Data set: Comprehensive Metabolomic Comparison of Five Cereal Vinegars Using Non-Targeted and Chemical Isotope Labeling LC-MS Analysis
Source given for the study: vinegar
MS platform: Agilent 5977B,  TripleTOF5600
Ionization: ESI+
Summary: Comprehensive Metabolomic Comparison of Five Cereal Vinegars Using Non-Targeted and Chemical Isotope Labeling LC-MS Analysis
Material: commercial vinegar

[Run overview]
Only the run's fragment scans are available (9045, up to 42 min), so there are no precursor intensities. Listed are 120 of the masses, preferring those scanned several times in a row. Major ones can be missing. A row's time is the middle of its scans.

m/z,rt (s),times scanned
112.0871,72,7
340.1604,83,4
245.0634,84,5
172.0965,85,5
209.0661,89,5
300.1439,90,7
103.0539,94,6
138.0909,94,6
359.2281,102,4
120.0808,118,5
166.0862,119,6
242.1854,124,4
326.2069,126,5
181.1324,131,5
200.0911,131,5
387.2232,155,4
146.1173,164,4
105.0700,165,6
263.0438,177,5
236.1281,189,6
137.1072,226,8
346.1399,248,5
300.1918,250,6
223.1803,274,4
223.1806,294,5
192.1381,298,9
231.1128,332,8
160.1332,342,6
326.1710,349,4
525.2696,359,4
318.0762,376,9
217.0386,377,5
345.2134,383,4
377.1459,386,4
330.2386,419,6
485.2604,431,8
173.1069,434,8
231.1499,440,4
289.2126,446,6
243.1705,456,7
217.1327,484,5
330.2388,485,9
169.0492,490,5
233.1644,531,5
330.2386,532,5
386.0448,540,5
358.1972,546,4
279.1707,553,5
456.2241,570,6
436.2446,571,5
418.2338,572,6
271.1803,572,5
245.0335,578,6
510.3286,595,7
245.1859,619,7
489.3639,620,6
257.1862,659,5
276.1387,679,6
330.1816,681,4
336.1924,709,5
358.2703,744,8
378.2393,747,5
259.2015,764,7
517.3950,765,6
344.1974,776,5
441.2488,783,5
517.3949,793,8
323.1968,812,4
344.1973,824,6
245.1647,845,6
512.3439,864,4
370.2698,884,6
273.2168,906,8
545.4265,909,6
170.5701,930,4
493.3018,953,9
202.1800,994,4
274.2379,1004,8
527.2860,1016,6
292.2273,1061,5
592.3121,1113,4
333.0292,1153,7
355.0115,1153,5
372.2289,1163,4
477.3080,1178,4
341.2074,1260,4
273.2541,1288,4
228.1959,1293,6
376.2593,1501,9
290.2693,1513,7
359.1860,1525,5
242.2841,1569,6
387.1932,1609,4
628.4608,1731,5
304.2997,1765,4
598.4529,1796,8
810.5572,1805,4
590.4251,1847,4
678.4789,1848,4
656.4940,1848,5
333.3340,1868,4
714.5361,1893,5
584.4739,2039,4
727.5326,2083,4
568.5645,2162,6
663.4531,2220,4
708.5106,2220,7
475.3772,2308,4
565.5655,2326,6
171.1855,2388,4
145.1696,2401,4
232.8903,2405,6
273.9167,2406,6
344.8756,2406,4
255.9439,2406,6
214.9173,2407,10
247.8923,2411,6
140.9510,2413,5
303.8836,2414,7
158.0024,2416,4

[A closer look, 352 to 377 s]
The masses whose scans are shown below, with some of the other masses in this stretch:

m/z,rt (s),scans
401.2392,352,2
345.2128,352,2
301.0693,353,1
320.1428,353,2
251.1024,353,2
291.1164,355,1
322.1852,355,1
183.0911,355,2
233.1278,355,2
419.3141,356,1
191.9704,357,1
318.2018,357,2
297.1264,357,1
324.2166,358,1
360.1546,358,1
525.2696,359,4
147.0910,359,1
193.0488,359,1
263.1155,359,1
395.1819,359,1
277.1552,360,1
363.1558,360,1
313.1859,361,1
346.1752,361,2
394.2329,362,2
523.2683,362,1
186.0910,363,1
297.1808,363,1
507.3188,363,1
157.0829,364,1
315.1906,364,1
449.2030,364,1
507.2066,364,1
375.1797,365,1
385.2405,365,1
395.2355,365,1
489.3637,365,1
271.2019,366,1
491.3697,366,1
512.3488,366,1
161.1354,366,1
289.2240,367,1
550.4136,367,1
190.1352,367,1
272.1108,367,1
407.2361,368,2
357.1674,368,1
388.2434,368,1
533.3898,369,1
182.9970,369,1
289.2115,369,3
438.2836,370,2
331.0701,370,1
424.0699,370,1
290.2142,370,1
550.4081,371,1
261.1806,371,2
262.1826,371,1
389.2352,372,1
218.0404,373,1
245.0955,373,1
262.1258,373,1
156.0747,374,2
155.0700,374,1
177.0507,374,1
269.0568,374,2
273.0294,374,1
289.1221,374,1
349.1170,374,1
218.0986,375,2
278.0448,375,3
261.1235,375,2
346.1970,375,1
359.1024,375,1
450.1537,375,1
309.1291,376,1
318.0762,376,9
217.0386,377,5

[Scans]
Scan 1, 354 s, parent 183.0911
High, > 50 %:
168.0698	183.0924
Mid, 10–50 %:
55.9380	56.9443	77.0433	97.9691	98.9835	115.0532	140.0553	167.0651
The ion is C12H11N2+. A better scan would help confirm this.

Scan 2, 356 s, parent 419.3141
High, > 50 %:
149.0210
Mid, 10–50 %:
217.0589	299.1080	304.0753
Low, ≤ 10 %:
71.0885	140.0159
Ion formula probably C26H43O4+.

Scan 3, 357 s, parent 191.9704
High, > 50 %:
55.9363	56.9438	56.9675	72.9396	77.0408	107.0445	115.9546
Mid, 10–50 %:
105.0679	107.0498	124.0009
Unknown.

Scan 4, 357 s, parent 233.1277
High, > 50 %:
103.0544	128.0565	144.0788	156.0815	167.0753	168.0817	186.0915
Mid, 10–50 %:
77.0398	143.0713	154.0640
The ion is C13H17N2O2+. (p = 1.00).
Peak formulas, by exact mass: 77.0398: C6H5+; 103.0544: C8H7+; 156.0815: C11H10N+; 168.0817: C12H10N+; 186.0915: C12H12NO+

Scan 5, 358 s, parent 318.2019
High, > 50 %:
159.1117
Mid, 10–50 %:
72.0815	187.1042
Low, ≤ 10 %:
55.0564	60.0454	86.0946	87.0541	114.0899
The ion is C14H28N3O5+. A better scan would help confirm this.

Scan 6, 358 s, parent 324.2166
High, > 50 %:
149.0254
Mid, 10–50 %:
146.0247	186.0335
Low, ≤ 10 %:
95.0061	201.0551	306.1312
The ion is C18H30NO4+.

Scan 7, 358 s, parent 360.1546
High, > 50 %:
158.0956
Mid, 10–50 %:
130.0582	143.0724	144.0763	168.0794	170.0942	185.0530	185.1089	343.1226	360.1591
Likely formula C18H21N3O5 ([M+H]+, ion C18H22N3O5+). (p = 0.97).
Peak formulas, by exact mass: 143.0724: C10H9N+•; 158.0956: C11H12N+; 168.0794: C9H12O3+•; 185.1089: C12H13N2+; 360.1591: C18H22N3O5+ precursor
Ranked candidates for C18H21N3O5 [M+H]+: CC1NC(C(=O)NC(CCC(=O)O)C(=O)O)Cc2c1[nH]c1ccccc21 (in silico): 10%; other: 90%

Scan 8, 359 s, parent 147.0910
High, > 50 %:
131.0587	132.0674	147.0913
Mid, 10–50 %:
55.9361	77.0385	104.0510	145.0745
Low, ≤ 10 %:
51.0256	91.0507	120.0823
Likely formula C9H10N2 ([M+H]+, ion C9H11N2+).

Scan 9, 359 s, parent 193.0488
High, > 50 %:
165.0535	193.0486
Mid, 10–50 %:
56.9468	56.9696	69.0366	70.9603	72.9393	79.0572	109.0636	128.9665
Ion formula probably C10H9O4+. This spectrum alone may not be enough to confirm it.

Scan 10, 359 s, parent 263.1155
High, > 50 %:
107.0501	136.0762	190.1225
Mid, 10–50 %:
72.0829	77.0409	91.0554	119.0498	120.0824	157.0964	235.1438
Ion formula probably C17H15N2O+. This spectrum alone may not be enough to confirm it. (p = 0.71).
Peak formulas, by exact mass: 91.0554: C7H7+; 107.0501: C7H7O+; 119.0498: C8H7O+; 136.0762: C8H10NO+
Ranked candidates for C17H14N2O [M+H]+: 2-(4,9-dihydro-3H-pyrido[3,4-b]indol-1-yl)phenol, Oc1ccccc1C1=NCCc2c1[nH]c1ccccc21: 11%; Oc1ccc(C2=NCCc3c2[nH]c2ccccc32)cc1 (in silico): 6%; other: 83%

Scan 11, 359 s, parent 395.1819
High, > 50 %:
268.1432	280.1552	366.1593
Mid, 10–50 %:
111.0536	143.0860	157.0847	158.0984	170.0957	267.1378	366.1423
Low-mass fragments fit 143.0860 C11H11+.

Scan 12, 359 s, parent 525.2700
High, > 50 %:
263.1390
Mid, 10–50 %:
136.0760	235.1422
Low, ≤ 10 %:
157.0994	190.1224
The ion is C28H37N4O6+. (p = 1.00).
Peak formulas, by exact mass: 136.0760: C8H10NO+; 190.1224: C12H16NO+; 263.1390: C14H19N2O3+

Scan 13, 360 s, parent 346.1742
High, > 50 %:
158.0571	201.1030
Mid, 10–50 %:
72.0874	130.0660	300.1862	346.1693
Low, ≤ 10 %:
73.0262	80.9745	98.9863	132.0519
Likely formula C18H23N3O4 ([M+H]+, ion C18H24N3O4+). (p = 0.82).
Peak formulas, by exact mass: 130.0660: C9H8N+; 158.0571: C5H8N3O3+; 201.1030: C12H13N2O+

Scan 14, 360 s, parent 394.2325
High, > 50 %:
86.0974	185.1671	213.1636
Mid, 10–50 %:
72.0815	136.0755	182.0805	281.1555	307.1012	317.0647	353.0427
The ion is C20H32N3O5+. (p = 0.98). Likely class: Polypeptides. A better scan would help confirm this.
Peak formulas, by exact mass: 72.0815: C4H10N+; 86.0974: C5H12N+; 136.0755: C8H10NO+; 182.0805: C9H12NO3+; 213.1636: C16H21+; 281.1555: C19H21O2+

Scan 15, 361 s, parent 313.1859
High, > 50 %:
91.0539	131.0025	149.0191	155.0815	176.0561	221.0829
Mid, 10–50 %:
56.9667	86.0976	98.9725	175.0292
Low-mass fragments fit 91.0539 C7H7+, 86.0976 C5H12N+. Possible markers: 91.0539 (benzyl or tropylium), 86.0976 (leucine or isoleucine immonium).

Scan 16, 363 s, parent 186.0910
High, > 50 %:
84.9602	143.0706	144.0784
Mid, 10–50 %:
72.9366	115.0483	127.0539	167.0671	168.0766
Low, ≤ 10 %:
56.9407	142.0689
Ion formula probably C12H12NO+. Much of the strong signal is not assigned to this ion.

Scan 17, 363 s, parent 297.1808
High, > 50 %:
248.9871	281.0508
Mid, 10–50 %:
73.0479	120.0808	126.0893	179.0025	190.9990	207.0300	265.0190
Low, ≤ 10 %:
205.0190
Reads as siloxane background ion. (p = 0.95)

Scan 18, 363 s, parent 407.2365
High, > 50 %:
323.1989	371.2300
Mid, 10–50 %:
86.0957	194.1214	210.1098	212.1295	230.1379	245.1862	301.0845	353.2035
Losses from the precursor: C6H10O5 to 245.1862. Low-mass fragments fit 86.0957 C5H12N+. Possible markers: 86.0957 (leucine or isoleucine immonium).

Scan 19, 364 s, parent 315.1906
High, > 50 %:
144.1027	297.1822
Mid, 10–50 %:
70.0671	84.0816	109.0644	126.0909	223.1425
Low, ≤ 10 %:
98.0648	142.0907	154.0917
Likely formula C15H26N2O5 ([M+H]+, ion C15H27N2O5+). (p = 0.72).
Peak formulas, by exact mass: 84.0816: C5H10N+; 109.0644: C7H9O+; 126.0909: C7H12NO+; 144.1027: C7H14NO2+; 297.1822: C15H25N2O4+

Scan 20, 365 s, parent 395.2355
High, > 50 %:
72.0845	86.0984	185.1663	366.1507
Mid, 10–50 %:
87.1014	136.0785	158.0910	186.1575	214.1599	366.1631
The ion is C20H32N3O5+. What was isolated is the M+1 isotope of that ion.

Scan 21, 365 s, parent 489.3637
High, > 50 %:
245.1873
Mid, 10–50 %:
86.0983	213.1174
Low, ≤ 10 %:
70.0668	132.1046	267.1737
Ion formula probably C24H49N4O6+. Another ion of the same compound would help confirm this. (p = 0.66).
Peak formulas, by exact mass: 245.1873: C12H25N2O3+

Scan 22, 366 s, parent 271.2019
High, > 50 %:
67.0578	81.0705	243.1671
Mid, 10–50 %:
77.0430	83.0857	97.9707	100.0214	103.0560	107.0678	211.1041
Low-mass fragments fit 83.0857 C6H11+, 81.0705 C6H9+.

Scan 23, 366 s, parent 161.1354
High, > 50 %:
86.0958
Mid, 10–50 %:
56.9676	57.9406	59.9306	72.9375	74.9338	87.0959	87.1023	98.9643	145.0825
Not annotated.

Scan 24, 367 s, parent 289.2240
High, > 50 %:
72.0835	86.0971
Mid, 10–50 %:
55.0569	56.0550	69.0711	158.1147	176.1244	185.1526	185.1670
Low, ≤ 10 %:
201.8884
Low-mass fragments fit 86.0971 C5H12N+, 69.0711 C5H9+. Possible markers: 86.0971 (leucine or isoleucine immonium).

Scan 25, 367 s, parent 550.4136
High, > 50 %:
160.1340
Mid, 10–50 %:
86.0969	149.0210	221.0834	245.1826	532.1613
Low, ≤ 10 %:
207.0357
Low-mass fragments fit 160.1340 C8H18NO2+, 86.0969 C5H12N+. Possible markers: 86.0969 (leucine or isoleucine immonium).

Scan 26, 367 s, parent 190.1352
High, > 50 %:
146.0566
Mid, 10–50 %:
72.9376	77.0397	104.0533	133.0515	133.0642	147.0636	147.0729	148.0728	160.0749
Low-mass fragments fit 77.0397 C6H5+.

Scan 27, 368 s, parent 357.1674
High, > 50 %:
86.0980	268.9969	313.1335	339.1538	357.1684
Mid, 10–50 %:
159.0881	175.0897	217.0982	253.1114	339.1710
Unassigned.

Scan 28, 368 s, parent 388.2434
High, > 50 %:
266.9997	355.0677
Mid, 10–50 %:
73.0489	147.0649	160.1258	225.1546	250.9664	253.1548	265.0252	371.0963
Unassigned.

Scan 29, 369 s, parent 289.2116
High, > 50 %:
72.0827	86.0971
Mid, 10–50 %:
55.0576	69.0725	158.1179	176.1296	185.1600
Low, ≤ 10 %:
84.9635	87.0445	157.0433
Likely formula C14H28N2O4 ([M+H]+, ion C14H29N2O4+). A better scan would help confirm this. (p = 0.74).
Peak formulas, by exact mass: 86.0971: C5H12N+; 87.0445: C4H7O2+; 158.1179: C8H16NO2+; 176.1296: C8H18NO3+

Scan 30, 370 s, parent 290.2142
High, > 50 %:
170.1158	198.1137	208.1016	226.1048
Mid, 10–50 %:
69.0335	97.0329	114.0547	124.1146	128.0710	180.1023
Ion formula probably C14H29N2O4+. What was isolated is the M+1 isotope of that ion.

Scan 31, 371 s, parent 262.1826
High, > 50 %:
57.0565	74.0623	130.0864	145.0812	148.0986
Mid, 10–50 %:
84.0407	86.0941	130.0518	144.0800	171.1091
Ion formula probably C12H25N2O4+. What was isolated is the M+1 isotope of that ion.

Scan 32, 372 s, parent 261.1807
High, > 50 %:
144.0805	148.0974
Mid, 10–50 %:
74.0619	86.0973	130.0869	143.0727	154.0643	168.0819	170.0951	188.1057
Likely formula C12H24N2O4 ([M+H]+, ion C12H25N2O4+). (p = 0.98). Likely class: Carboxylic acids and derivatives.
Peak formulas, by exact mass: 86.0973: C5H12N+; 130.0869: C6H12NO2+; 143.0727: C10H9N+•; 144.0805: C10H10N+; 148.0974: C6H14NO3+

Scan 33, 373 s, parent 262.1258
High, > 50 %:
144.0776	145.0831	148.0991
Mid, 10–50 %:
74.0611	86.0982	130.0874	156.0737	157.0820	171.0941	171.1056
The ion is C14H17N2O3+. What was isolated is the M+1 isotope of that ion.

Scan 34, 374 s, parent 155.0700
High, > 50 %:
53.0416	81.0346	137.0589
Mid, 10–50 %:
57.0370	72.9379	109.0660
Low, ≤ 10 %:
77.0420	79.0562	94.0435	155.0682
Likely formula C8H10O3 ([M+H]+, ion C8H11O3+). (p = 0.94).
Peak formulas, by exact mass: 81.0346: C5H5O+; 109.0660: C7H9O+; 137.0589: C8H9O2+

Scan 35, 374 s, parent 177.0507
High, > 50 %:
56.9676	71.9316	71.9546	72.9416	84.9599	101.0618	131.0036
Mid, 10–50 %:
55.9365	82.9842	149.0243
Comes out with scan 34, and the two masses fit one molecule, C8H10O3, as [M+H]+ there and [M+Na]+ here. The ion is then C8H10NaO3+.

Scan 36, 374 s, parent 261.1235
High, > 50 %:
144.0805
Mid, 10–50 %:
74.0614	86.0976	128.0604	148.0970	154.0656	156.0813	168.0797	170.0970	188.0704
Likely formula C14H16N2O3 ([M+H]+, ion C14H17N2O3+). (p = 0.96).
Peak formulas, by exact mass: 86.0976: C5H12N+; 144.0805: C10H10N+; 154.0656: C11H8N+; 156.0813: C11H10N+; 170.0970: C12H12N+; 188.0704: C11H10NO2+

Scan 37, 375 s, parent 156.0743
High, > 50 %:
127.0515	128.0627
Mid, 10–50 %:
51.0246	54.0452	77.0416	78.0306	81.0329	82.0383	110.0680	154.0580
Losses from the precursor: CH2O2 to 110.0680.

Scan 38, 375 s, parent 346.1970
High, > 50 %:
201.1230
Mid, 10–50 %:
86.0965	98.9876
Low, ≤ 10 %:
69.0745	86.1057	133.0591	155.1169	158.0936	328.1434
Likely formula C15H27N3O6 ([M+H]+, ion C15H28N3O6+). (p = 0.81).
Peak formulas, by exact mass: 86.0965: C5H12N+; 158.0936: C6H12N3O2+; 201.1230: C9H17N2O3+

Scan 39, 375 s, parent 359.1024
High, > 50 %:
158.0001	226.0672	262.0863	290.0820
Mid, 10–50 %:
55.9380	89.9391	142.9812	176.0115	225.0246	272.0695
Reads as iron adduct ion (FeC14H25NO6+). (p = 0.79)

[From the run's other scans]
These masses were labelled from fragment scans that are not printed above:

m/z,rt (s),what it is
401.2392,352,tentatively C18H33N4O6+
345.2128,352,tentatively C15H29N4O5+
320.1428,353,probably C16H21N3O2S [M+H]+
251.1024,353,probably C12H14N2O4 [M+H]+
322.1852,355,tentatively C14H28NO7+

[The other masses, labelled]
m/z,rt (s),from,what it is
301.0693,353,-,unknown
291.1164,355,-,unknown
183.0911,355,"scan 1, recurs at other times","probably C12H11N2+ (perhaps background, or a peak's tail)"
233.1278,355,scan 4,C13H17N2O2+
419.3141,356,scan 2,tentatively C26H43O4+
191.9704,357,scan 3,unknown
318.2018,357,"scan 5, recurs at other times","probably C14H28N3O5+ (perhaps background, or a peak's tail)"
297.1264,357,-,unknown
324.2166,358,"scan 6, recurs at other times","probably C18H30NO4+ (perhaps background, or a peak's tail)"
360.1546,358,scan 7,probably C18H21N3O5 [M+H]+
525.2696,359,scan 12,C28H37N4O6+
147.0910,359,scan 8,probably C9H10N2 [M+H]+
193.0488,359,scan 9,tentatively C10H9O4+
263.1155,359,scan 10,tentatively C17H15N2O+
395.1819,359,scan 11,unknown
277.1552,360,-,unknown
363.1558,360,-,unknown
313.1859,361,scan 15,unknown
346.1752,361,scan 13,probably C18H23N3O4 [M+H]+
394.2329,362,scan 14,probably C20H32N3O5+
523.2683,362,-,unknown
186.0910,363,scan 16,tentatively C12H12NO+ (the spectrum may be mixed)
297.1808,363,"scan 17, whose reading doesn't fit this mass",unknown
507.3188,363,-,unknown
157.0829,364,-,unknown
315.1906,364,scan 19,probably C15H26N2O5 [M+H]+
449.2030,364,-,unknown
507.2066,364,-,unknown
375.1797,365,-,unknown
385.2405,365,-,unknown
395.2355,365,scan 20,perhaps an isotope peak of C20H32N3O5+
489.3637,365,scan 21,tentatively C24H49N4O6+
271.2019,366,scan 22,unknown
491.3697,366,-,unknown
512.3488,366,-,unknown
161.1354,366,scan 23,unknown
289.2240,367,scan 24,unknown
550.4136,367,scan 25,unknown
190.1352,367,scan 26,unknown
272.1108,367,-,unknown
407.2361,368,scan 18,unknown
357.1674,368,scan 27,unknown
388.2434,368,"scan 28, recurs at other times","unknown (perhaps background, or a peak's tail)"
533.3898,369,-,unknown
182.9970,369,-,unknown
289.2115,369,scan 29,probably C14H28N2O4 [M+H]+
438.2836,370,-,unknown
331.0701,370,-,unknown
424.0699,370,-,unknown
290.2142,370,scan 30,perhaps an isotope peak of C14H29N2O4+
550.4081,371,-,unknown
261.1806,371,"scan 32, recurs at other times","probably C12H24N2O4 [M+H]+ (perhaps background, or a peak's tail)"
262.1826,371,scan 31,perhaps an isotope peak of C12H25N2O4+
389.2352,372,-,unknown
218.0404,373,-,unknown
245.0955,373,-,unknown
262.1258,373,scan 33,perhaps an isotope peak of C14H17N2O3+
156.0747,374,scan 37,unknown
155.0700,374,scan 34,probably C8H10O3 [M+H]+
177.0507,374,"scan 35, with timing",probably [M+Na]+ of the molecule that gives 155.0700 (C8H10O3)
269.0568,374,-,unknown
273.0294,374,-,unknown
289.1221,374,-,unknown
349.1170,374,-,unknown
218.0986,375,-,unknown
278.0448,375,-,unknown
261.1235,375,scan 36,probably C14H16N2O3 [M+H]+
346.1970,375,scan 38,probably C15H27N3O6 [M+H]+
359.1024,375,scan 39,probably an iron adduct ion
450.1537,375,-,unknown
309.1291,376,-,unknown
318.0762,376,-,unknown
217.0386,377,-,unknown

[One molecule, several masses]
- At 374 s, 2 masses probably come from one molecule, C8H10O3: 155.0700 [M+H]+ and 177.0507 [M+Na]+.